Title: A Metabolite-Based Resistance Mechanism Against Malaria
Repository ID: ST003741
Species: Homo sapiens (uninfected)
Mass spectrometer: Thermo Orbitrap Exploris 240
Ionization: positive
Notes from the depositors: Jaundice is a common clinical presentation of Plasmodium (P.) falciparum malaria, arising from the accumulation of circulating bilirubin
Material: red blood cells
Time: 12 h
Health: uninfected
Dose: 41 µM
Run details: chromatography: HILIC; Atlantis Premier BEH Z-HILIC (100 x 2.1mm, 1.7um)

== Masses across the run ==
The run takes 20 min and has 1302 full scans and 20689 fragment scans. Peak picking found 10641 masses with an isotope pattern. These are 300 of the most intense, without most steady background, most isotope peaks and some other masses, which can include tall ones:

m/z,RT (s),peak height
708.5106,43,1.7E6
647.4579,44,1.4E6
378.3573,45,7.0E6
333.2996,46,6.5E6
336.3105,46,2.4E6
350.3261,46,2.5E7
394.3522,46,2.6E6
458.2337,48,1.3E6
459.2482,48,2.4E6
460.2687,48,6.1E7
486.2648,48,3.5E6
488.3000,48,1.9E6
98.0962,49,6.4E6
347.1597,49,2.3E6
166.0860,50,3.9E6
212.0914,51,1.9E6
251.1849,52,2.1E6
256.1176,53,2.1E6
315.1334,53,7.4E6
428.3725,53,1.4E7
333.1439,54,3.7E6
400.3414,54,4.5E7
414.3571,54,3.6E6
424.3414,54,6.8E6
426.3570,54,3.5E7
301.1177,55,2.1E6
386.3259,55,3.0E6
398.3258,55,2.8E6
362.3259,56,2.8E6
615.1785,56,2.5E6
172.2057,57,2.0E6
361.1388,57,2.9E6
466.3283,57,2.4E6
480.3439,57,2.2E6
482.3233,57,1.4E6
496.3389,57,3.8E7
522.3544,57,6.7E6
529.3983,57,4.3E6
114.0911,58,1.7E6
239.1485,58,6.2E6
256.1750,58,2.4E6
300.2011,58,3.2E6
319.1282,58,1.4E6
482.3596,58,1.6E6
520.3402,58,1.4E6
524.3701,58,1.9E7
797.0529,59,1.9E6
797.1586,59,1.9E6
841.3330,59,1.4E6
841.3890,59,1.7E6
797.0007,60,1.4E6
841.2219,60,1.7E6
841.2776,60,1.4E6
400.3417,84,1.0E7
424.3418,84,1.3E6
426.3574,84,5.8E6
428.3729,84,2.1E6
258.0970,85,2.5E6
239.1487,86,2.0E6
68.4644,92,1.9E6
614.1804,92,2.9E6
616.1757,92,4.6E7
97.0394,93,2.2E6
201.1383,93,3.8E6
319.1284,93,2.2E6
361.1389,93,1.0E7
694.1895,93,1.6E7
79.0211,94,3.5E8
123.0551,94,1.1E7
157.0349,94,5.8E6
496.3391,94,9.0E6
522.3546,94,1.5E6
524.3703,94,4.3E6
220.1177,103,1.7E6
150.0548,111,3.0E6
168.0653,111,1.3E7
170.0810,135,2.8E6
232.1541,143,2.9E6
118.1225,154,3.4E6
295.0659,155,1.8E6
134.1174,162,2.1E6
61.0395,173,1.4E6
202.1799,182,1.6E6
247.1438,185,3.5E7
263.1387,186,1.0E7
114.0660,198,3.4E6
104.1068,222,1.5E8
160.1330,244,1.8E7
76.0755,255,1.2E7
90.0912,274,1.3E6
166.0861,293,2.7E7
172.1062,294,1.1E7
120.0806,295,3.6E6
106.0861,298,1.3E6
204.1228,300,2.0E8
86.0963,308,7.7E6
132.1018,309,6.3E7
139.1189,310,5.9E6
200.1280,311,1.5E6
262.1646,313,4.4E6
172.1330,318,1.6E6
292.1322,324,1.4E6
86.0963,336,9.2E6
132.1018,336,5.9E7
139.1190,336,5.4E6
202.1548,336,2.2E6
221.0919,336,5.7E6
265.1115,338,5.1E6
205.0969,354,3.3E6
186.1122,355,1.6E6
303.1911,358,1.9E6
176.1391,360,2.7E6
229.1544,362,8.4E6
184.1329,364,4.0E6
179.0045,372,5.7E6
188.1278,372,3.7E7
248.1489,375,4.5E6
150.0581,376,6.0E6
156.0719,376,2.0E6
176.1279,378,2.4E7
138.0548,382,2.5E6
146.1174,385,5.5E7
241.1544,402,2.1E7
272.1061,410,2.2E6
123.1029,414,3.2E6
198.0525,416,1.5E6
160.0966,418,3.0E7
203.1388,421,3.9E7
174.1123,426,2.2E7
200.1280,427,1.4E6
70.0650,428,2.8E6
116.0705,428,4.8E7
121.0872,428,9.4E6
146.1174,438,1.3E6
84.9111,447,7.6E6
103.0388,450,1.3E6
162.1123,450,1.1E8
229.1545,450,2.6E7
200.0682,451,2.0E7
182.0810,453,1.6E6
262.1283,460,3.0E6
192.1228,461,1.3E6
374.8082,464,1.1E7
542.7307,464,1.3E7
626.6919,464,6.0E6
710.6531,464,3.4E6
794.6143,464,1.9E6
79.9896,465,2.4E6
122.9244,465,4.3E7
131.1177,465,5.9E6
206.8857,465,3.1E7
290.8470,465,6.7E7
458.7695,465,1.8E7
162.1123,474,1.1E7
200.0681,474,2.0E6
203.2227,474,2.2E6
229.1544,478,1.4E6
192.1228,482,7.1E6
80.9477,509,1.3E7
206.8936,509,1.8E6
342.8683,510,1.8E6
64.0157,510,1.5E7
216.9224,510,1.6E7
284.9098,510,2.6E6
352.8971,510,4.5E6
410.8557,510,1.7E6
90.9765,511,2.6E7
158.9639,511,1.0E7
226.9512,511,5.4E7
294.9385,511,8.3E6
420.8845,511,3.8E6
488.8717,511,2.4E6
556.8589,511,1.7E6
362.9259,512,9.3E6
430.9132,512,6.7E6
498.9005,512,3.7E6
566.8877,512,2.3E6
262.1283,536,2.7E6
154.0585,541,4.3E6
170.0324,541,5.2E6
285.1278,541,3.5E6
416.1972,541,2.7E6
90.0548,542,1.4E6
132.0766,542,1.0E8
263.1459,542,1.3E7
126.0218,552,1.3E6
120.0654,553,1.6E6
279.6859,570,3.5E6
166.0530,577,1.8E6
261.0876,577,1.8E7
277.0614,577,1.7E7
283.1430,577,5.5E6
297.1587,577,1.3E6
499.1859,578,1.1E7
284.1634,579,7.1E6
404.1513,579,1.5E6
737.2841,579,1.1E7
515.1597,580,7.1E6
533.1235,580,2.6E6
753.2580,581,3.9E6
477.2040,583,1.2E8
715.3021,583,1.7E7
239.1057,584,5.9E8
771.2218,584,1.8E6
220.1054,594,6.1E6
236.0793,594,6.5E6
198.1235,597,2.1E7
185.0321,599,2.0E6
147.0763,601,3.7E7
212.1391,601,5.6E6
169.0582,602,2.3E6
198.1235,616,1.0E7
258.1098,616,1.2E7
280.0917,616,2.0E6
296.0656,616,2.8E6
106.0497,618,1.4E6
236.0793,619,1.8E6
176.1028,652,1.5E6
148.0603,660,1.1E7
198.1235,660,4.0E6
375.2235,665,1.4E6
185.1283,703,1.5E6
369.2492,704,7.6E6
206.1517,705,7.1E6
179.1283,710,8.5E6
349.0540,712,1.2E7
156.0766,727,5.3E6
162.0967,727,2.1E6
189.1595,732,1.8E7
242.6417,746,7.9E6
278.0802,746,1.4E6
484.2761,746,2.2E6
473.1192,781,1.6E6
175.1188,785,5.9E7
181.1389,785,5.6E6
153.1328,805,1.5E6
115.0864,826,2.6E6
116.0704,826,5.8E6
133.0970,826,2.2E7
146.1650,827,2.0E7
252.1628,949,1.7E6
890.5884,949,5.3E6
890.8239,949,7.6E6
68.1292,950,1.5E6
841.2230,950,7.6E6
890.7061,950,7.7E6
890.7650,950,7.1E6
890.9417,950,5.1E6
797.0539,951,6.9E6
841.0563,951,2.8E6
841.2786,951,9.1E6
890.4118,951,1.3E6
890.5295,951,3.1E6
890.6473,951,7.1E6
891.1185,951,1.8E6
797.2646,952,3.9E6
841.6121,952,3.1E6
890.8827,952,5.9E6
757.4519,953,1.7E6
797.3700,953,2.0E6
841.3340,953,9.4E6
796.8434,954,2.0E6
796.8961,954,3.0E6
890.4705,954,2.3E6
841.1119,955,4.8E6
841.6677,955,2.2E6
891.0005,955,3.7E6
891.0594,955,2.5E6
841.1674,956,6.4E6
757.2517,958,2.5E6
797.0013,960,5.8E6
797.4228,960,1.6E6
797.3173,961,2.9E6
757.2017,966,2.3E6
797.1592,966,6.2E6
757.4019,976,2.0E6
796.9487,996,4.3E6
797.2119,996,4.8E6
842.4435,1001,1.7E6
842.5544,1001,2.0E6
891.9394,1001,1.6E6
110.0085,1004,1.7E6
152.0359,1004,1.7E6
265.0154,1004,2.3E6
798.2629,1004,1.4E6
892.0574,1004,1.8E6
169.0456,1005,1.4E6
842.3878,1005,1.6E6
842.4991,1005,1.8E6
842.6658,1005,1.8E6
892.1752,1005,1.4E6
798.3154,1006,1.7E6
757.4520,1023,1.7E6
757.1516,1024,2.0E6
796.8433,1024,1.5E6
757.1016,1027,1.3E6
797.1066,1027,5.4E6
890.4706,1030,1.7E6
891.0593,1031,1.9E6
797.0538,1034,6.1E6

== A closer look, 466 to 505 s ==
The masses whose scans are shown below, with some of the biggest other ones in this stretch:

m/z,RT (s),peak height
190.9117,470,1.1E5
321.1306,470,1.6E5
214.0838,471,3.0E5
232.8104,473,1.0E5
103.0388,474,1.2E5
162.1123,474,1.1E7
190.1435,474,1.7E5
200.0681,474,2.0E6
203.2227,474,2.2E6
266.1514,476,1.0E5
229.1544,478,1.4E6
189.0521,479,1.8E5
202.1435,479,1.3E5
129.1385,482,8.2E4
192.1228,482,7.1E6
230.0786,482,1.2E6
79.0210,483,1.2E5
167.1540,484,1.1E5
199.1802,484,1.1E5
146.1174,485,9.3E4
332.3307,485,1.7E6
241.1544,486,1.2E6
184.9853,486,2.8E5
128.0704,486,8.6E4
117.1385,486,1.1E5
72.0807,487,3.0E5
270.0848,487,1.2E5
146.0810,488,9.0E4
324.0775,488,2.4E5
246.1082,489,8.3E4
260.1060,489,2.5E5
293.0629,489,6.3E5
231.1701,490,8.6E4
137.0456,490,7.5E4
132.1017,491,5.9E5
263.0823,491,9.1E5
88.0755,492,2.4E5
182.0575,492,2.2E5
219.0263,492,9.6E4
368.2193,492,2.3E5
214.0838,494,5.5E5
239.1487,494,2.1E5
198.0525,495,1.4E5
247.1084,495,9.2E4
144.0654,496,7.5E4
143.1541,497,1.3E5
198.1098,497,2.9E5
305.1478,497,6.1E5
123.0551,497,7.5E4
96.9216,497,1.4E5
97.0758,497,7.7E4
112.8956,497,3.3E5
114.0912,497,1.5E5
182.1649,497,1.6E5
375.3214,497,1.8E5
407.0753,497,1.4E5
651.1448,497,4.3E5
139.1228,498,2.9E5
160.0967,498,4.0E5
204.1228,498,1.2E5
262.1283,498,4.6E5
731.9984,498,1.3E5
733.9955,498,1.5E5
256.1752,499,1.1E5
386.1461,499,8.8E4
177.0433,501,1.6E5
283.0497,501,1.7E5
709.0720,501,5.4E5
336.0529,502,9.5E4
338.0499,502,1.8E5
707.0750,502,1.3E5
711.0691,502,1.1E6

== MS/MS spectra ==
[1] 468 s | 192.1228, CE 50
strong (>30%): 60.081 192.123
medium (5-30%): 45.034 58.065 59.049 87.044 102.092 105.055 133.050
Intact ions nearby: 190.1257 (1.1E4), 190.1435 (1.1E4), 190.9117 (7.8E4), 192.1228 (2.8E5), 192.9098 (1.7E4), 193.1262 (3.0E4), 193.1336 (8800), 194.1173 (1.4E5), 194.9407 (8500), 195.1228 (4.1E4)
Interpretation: Ion formula C8H18NO4+; adduct and structure open. (p = 1.00).
Fragment ions:
45.034 C2H5O+ (C6H13NO3 lost)
58.065 C3H8N+ (C5H10O4 lost)
59.049 C3H7O+ (C5H11NO3 lost)
60.081 C3H10N+ (C5H8O4 lost)
87.044 C4H7O2+ (C4H11NO2 lost)
102.092 C5H12NO+ (C3H6O3 lost)
105.055 C4H9O3+ (C4H9NO lost)
133.050 C5H9O4+ (C3H9N lost)
192.123 precursor

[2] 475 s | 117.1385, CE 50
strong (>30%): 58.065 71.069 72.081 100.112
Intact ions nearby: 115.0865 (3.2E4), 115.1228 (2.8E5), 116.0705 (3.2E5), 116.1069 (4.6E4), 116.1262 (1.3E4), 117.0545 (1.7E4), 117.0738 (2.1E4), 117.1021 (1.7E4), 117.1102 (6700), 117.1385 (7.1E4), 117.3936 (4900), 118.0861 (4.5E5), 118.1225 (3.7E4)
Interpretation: Ion C6H17N2+, likely [M+H]+ of C6H16N2; structure open. (p = 0.96). Class: Organonitrogen compounds.
Fragment ions:
58.065 C3H8N+ (C3H9N lost)
72.081 C4H10N+ (C2H7N lost)
100.112 C6H14N+ (NH3 lost)

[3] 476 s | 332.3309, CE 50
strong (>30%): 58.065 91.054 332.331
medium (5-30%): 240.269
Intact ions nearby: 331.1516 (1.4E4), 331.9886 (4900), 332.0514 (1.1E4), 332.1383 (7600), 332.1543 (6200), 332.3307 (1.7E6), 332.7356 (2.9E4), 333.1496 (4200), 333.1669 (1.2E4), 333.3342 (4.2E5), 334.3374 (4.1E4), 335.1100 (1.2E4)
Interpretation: Ion formula C23H42N+; adduct and structure open. (p = 1.00). Class: Benzene and substituted derivatives.
Fragment ions:
58.065 C3H8N+
91.054 C7H7+
240.269 C16H34N+ (C7H8 lost)
332.331 precursor

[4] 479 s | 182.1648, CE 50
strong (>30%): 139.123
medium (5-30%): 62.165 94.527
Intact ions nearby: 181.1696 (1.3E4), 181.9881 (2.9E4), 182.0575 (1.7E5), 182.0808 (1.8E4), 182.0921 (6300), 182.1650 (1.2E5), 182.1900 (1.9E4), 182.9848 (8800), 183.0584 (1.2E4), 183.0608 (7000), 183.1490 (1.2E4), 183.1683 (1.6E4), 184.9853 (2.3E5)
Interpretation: Ion formula C10H20N3+; adduct and structure open. A better scan would help confirm this. (p = 0.97) The spectrum may be mixed.
Fragment ions:
139.123 C8H15N2+ (C2H5N lost)

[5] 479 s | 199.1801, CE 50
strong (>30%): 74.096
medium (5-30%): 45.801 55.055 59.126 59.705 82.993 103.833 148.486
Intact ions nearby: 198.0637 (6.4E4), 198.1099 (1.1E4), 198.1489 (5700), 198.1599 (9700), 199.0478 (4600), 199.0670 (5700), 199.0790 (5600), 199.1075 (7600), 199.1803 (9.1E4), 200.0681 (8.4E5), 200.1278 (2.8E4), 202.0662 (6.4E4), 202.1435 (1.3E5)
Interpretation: Ion formula C11H23N2O+; adduct and structure open. Much of the strong signal is not assigned to this ion.

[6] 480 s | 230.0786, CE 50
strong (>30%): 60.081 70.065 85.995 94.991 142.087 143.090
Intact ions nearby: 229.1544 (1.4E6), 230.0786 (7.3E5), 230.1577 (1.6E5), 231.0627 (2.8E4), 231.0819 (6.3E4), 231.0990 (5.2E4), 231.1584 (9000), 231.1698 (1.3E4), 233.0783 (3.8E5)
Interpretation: Ion formula C8H17KNO4+; adduct and structure open. Another ion of the same compound would help confirm this.

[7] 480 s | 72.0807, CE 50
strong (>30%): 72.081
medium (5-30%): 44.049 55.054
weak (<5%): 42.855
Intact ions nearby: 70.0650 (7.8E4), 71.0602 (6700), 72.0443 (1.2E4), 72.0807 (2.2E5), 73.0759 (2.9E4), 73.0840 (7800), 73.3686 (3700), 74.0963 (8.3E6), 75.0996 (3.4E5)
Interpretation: Ion C4H10N+, likely [M+H]+ of C4H9N; structure open. (p = 0.88).
Fragment ions:
44.049 C2H6N+ (C2H4 lost)
55.054 C4H7+ (NH3 lost)
72.081 precursor
Structure candidates, most likely first:
22% Pyrrolidine, C1CCNC1 as [M+H]+
3% 1-aminobutan-2-ol, CCC(O)CN as [M+H-H2O]+
75% none of these

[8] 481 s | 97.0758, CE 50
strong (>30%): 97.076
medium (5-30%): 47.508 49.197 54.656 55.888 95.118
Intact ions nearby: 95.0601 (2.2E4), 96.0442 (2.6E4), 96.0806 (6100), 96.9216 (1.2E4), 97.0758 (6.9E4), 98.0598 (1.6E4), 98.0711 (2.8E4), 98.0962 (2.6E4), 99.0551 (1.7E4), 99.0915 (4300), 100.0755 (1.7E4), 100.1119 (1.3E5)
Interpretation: Tentative composition C5H9N2+. A better scan would help confirm this.

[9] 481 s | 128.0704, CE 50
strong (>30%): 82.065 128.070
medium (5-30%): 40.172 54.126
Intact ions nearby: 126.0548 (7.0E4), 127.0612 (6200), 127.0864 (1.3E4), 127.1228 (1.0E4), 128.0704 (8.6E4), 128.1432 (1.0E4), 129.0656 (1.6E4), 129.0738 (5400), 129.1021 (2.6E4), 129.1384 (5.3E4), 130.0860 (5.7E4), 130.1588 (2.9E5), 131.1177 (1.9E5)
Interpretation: Ion formula C6H10NO2+; adduct and structure open. A better scan would help confirm this. (p = 0.97).
Fragment ions:
82.065 C5H8N+ (CH2O2 lost)
128.070 precursor
Structure candidates for C6H9NO2 [M+H]+, most likely first:
7% 5-methylidenepyrrolidine-2-carboxylic acid, C=C1CCC(C(=O)O)N1
3% 2-azabicyclo[3.1.0]hexan-1-yl formate, O=COC12CC1CCN2
90% none of these

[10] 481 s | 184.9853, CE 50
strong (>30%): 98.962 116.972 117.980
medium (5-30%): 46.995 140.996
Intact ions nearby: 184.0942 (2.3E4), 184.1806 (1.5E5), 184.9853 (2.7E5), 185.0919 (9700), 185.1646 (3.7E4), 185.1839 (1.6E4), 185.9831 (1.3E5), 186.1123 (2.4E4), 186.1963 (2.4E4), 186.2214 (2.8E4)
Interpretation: Likely inorganic or metal-containing ion. (p = 0.65)

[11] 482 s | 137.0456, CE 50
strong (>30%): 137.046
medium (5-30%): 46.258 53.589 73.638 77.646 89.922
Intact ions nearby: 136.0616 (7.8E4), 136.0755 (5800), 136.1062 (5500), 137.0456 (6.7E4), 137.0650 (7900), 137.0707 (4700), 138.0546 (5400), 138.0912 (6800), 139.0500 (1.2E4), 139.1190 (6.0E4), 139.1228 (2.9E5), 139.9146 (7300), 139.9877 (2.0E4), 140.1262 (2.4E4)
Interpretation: Tentative composition C5H5N4O+. A better scan would help confirm this.

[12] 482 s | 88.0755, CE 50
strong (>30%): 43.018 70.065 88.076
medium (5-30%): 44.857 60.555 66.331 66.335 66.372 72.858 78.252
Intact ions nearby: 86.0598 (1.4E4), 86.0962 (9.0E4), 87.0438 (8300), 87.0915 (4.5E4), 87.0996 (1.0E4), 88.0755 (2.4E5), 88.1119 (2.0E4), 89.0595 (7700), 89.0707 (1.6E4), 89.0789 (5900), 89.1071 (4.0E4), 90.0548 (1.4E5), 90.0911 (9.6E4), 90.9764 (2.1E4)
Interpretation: Ion C4H10NO+, likely [M+H]+ of C4H9NO; structure open. (p = 0.88).
Fragment ions:
43.018 C2H3O+ (C2H7N lost)
70.065 C4H8N+ (H2O lost)
88.076 precursor
Structure candidates for C4H9NO [M+H]+, most likely first:
12% Dimethylacetamide, CC(=O)N(C)C
7% 3-aminobutan-2-one, CC(=O)C(C)N
4% pyrrolidin-3-ol, OC1CCNC1
3% 2-(1-Aziridinyl)ethanol, OCCN1CC1
74% none of these

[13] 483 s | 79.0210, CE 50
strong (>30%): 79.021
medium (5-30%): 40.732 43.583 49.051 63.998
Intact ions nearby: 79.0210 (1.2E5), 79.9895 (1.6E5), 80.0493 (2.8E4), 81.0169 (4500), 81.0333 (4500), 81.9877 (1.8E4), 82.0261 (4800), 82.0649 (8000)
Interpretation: Likely Dimethyl sulfoxide, C[S+](C)[O-] (C2H6OS, [M+H]+). A better scan would help confirm this. (p = 0.73).
Structure candidates for C2H6OS [M+H]+, most likely first:
73% Dimethyl sulfoxide, C[S+](C)[O-]
10% 2-Mercaptoethanol, OCCS
17% none of these

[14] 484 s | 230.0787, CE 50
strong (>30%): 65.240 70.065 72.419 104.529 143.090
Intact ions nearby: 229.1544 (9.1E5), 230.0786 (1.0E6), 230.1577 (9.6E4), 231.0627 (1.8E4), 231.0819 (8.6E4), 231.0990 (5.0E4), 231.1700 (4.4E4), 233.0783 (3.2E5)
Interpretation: Ion formula C8H17KNO4+; adduct and structure open. Another ion of the same compound would help confirm this.

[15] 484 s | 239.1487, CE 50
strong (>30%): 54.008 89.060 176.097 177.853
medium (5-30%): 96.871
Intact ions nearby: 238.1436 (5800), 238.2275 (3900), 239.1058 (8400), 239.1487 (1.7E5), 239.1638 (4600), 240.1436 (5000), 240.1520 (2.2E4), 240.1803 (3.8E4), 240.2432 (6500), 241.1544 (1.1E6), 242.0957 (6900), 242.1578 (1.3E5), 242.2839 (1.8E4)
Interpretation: Tentative composition C10H23O6+. Much of the strong signal is not assigned to this ion.

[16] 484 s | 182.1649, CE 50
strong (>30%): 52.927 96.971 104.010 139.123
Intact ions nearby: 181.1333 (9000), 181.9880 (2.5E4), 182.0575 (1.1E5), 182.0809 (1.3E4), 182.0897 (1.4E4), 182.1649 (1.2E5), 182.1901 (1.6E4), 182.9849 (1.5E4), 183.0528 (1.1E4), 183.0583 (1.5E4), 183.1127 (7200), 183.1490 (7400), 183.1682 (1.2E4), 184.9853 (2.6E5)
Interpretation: Ion C10H20N3+, likely [M+H]+ of C10H19N3; structure open. Much of the strong signal is not assigned to this ion. The spectrum may be mixed.

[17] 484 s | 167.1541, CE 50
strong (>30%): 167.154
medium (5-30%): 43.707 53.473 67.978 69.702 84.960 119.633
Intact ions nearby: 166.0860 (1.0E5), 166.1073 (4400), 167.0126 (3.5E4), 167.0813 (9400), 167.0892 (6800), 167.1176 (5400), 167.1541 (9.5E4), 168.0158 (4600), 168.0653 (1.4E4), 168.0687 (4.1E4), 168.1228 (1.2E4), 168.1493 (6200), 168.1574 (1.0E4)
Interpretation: Ion formula C10H19N2+; adduct and structure open. Another ion of the same compound would help confirm this.

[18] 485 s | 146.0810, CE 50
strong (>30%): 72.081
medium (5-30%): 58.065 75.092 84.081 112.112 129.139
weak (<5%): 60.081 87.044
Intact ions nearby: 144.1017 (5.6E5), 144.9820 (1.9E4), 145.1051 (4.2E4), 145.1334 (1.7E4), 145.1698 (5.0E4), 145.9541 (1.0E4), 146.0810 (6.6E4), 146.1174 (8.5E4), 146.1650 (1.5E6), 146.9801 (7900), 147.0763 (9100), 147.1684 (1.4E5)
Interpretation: Ion C6H12NO3+, likely [M+H]+ of C6H11NO3; structure open. (p = 0.97). Class: Carboxylic acids and derivatives.
Fragment ions:
58.065 C3H8N+ (C3H4O3 lost)
72.081 C4H10N+ (C2H2O3 lost)
84.081 C5H10N+ (CH2O3 lost)

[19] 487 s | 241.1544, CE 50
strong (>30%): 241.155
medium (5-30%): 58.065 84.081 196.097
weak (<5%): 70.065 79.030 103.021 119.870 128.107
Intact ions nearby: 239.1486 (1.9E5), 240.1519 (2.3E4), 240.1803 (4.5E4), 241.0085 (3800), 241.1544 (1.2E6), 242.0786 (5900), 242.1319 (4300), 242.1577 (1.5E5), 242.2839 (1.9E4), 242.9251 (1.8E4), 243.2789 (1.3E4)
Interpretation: Ion formula C12H21N2O3+; adduct and structure open. (p = 1.00). Class: Carboxylic acids and derivatives.
Fragment ions:
58.065 C3H8N+ (C9H13NO3 lost)
70.065 C4H8N+ (C8H13NO3 lost)
79.030 C4H3N2+ (C8H18O3 lost)
84.081 C5H10N+ (C7H11NO3 lost)
128.107 C7H14NO+ (C5H7NO2 lost)
196.097 C10H14NO3+ (C2H7N lost)
241.155 precursor

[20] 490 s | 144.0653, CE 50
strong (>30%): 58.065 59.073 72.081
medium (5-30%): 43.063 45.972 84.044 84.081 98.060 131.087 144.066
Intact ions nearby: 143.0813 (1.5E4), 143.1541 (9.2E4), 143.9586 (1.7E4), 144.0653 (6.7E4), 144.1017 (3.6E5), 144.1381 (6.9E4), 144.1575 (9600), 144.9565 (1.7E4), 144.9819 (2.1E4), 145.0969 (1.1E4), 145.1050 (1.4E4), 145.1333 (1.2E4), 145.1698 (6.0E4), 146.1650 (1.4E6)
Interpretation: Ion formula C6H10NO3+; adduct and structure open. (p = 0.94).
Fragment ions:
58.065 C3H8N+ (C3H2O3 lost)
72.081 C4H10N+ (C2O3 lost)
84.044 C4H6NO+ (C2H4O2 lost)
98.060 C5H8NO+ (CH2O2 lost)
144.066 precursor

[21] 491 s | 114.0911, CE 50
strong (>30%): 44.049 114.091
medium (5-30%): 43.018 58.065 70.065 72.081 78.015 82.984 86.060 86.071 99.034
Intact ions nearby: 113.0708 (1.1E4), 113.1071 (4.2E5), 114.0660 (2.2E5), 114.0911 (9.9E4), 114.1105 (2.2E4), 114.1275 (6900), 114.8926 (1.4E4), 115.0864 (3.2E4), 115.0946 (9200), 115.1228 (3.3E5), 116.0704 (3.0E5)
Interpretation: Ion formula C6H12NO+; adduct and structure open. (p = 0.97).
Fragment ions:
43.018 C2H3O+ (C4H9N lost)
44.049 C2H6N+ (C4H6O lost)
58.065 C3H8N+ (C3H4O lost)
70.065 C4H8N+ (C2H4O lost)
72.081 C4H10N+ (C2H2O lost)
86.060 C4H8NO+ (C2H4 lost)
114.091 precursor

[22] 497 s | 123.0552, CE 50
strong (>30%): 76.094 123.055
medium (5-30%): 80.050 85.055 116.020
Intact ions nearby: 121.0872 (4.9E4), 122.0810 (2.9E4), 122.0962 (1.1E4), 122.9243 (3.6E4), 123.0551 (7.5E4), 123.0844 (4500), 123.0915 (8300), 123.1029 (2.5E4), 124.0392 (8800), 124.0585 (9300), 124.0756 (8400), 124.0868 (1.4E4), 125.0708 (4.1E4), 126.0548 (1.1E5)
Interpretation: Tentative composition C6H7N2O+.

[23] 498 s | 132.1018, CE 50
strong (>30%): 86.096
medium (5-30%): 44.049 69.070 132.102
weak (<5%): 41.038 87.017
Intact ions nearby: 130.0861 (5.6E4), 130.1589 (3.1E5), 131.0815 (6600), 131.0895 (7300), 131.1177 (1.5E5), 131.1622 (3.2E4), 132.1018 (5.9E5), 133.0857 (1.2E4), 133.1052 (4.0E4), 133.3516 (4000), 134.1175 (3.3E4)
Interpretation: [M+H]+ of C6H13NO2; probably Leucine, CC(C)CC(N)C(=O)O or a near isomer. (p = 0.83). Class: Carboxylic acids and derivatives.
Fragment ions:
44.049 C2H6N+ (C4H8O2 lost)
69.070 C5H9+ (CH5NO2 lost)
86.096 C5H12N+ (CH2O2 lost)
132.102 precursor

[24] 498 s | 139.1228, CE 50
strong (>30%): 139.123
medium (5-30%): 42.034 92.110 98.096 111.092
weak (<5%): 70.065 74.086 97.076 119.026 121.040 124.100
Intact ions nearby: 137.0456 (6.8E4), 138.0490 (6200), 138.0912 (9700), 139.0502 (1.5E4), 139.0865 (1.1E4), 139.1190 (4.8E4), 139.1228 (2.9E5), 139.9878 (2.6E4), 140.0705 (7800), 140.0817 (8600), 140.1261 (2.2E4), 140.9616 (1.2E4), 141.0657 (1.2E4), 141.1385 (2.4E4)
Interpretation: Ion formula C8H15N2+; adduct and structure open. (p = 1.00).
Fragment ions:
42.034 C2H4N+ (C6H11N lost)
70.065 C4H8N+ (C4H7N lost)
97.076 C5H9N2+ (C3H6 lost)
98.096 C6H12N+ (C2H3N lost)
111.092 C6H11N2+ (C2H4 lost)
139.123 precursor

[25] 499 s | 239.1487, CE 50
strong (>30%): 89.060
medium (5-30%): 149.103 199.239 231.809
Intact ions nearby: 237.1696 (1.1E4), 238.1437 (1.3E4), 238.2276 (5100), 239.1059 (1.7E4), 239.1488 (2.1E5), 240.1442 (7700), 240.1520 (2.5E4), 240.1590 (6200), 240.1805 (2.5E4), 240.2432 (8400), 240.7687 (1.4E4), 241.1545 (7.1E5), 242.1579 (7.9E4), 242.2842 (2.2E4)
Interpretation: [M+H]+ of C10H22O6; best candidate, uncertain: pentaethylene glycol, OCCOCCOCCOCCOCCO. (p = 0.51).
Fragment ions:
89.060 C4H9O2+ (C6H14O4 lost)
Structure candidates for C10H22O6 [M+H]+, most likely first:
51% pentaethylene glycol, OCCOCCOCCOCCOCCO
49% none of these

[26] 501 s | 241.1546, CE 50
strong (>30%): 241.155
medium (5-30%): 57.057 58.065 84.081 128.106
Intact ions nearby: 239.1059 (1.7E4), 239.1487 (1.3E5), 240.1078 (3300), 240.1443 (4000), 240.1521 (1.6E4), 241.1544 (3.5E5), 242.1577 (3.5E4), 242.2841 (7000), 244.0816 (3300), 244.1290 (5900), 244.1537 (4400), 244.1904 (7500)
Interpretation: Ion C12H21N2O3+, likely [M+H]+ of C12H20N2O3; structure open. (p = 0.72).
Fragment ions:
58.065 C3H8N+ (C9H13NO3 lost)
84.081 C5H10N+ (C7H11NO3 lost)
128.106 C7H14NO+ (C5H7NO2 lost)
241.155 precursor

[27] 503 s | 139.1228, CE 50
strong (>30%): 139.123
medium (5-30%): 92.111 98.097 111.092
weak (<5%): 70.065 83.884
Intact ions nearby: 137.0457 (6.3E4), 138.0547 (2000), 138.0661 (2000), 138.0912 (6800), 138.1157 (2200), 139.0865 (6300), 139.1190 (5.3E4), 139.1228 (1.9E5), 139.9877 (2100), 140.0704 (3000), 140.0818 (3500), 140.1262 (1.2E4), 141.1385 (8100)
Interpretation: Ion formula C8H15N2+; adduct and structure open. (p = 0.99).
Fragment ions:
70.065 C4H8N+ (C4H7N lost)
98.097 C6H12N+ (C2H3N lost)
111.092 C6H11N2+ (C2H4 lost)
139.123 precursor

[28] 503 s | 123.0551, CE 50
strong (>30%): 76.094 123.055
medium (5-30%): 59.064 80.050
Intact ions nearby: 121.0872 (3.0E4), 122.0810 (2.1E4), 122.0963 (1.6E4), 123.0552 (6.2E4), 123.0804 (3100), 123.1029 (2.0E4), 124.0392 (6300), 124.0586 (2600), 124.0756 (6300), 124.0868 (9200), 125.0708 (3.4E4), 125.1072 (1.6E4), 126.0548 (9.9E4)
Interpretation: Tentative composition C6H7N2O+.

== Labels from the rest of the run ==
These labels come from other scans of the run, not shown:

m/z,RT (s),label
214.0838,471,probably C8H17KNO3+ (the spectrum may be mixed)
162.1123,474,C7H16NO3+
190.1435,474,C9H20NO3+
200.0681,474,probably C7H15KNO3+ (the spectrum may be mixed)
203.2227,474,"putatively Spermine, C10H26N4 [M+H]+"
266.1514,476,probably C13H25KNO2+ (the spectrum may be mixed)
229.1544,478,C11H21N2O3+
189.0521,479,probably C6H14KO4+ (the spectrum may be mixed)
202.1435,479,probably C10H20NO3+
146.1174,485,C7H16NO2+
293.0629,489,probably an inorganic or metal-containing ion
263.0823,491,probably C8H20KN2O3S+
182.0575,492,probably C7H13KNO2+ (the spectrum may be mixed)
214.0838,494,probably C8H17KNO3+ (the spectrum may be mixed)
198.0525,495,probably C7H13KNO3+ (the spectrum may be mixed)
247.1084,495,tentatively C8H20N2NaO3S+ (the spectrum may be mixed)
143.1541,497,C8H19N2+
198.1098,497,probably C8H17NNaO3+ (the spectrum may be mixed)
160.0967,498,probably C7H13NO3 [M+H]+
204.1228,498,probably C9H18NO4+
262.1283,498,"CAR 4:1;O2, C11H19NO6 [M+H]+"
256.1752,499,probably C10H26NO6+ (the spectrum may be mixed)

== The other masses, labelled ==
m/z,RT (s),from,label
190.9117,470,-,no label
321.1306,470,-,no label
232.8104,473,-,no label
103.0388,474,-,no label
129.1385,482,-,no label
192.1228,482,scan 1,C8H18NO4+
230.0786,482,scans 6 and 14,probably C8H17KNO4+
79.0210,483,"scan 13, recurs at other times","likely Dimethyl sulfoxide, C2H6OS [M+H]+, usually a lab contaminant (perhaps background, or a peak's tail)"
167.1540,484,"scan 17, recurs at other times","probably C10H19N2+ (perhaps background, or a peak's tail)"
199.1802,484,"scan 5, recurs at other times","probably C11H23N2O+ (the spectrum may be mixed) (perhaps background, or a peak's tail)"
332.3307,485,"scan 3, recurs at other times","C23H42N+ (perhaps background, or a peak's tail)"
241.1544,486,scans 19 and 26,probably C12H20N2O3 [M+H]+
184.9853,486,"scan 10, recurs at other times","probably an inorganic or metal-containing ion (perhaps background, or a peak's tail)"
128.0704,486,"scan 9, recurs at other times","probably C6H10NO2+ (perhaps background, or a peak's tail)"
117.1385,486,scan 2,probably C6H16N2 [M+H]+
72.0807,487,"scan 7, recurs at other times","probably C4H9N [M+H]+ (perhaps background, or a peak's tail)"
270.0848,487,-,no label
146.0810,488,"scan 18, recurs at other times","probably C6H11NO3 [M+H]+ (perhaps background, or a peak's tail)"
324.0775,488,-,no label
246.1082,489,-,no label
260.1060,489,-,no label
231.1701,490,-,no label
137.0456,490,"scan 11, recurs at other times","tentatively C5H5N4O+ (perhaps background, or a peak's tail)"
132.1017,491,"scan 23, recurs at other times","likely Leucine or an isomer, C6H13NO2 [M+H]+ (perhaps background, or a peak's tail)"
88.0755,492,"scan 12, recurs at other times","probably C4H9NO [M+H]+ (perhaps background, or a peak's tail)"
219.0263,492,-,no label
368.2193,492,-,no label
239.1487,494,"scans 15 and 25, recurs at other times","tentatively pentaethylene glycol, C10H22O6 [M+H]+, usually a lab contaminant (perhaps background, or a peak's tail)"
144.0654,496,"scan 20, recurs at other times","C6H10NO3+ (perhaps background, or a peak's tail)"
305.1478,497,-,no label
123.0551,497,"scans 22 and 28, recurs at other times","tentatively C6H7N2O+ (perhaps background, or a peak's tail)"
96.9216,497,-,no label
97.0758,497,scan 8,tentatively C5H9N2+
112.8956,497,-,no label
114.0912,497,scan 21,C6H12NO+
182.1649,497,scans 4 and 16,probably C10H19N3 [M+H]+ (the spectrum may be mixed)
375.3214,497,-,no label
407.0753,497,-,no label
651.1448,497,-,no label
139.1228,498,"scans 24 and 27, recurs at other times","C8H15N2+ (perhaps background, or a peak's tail)"
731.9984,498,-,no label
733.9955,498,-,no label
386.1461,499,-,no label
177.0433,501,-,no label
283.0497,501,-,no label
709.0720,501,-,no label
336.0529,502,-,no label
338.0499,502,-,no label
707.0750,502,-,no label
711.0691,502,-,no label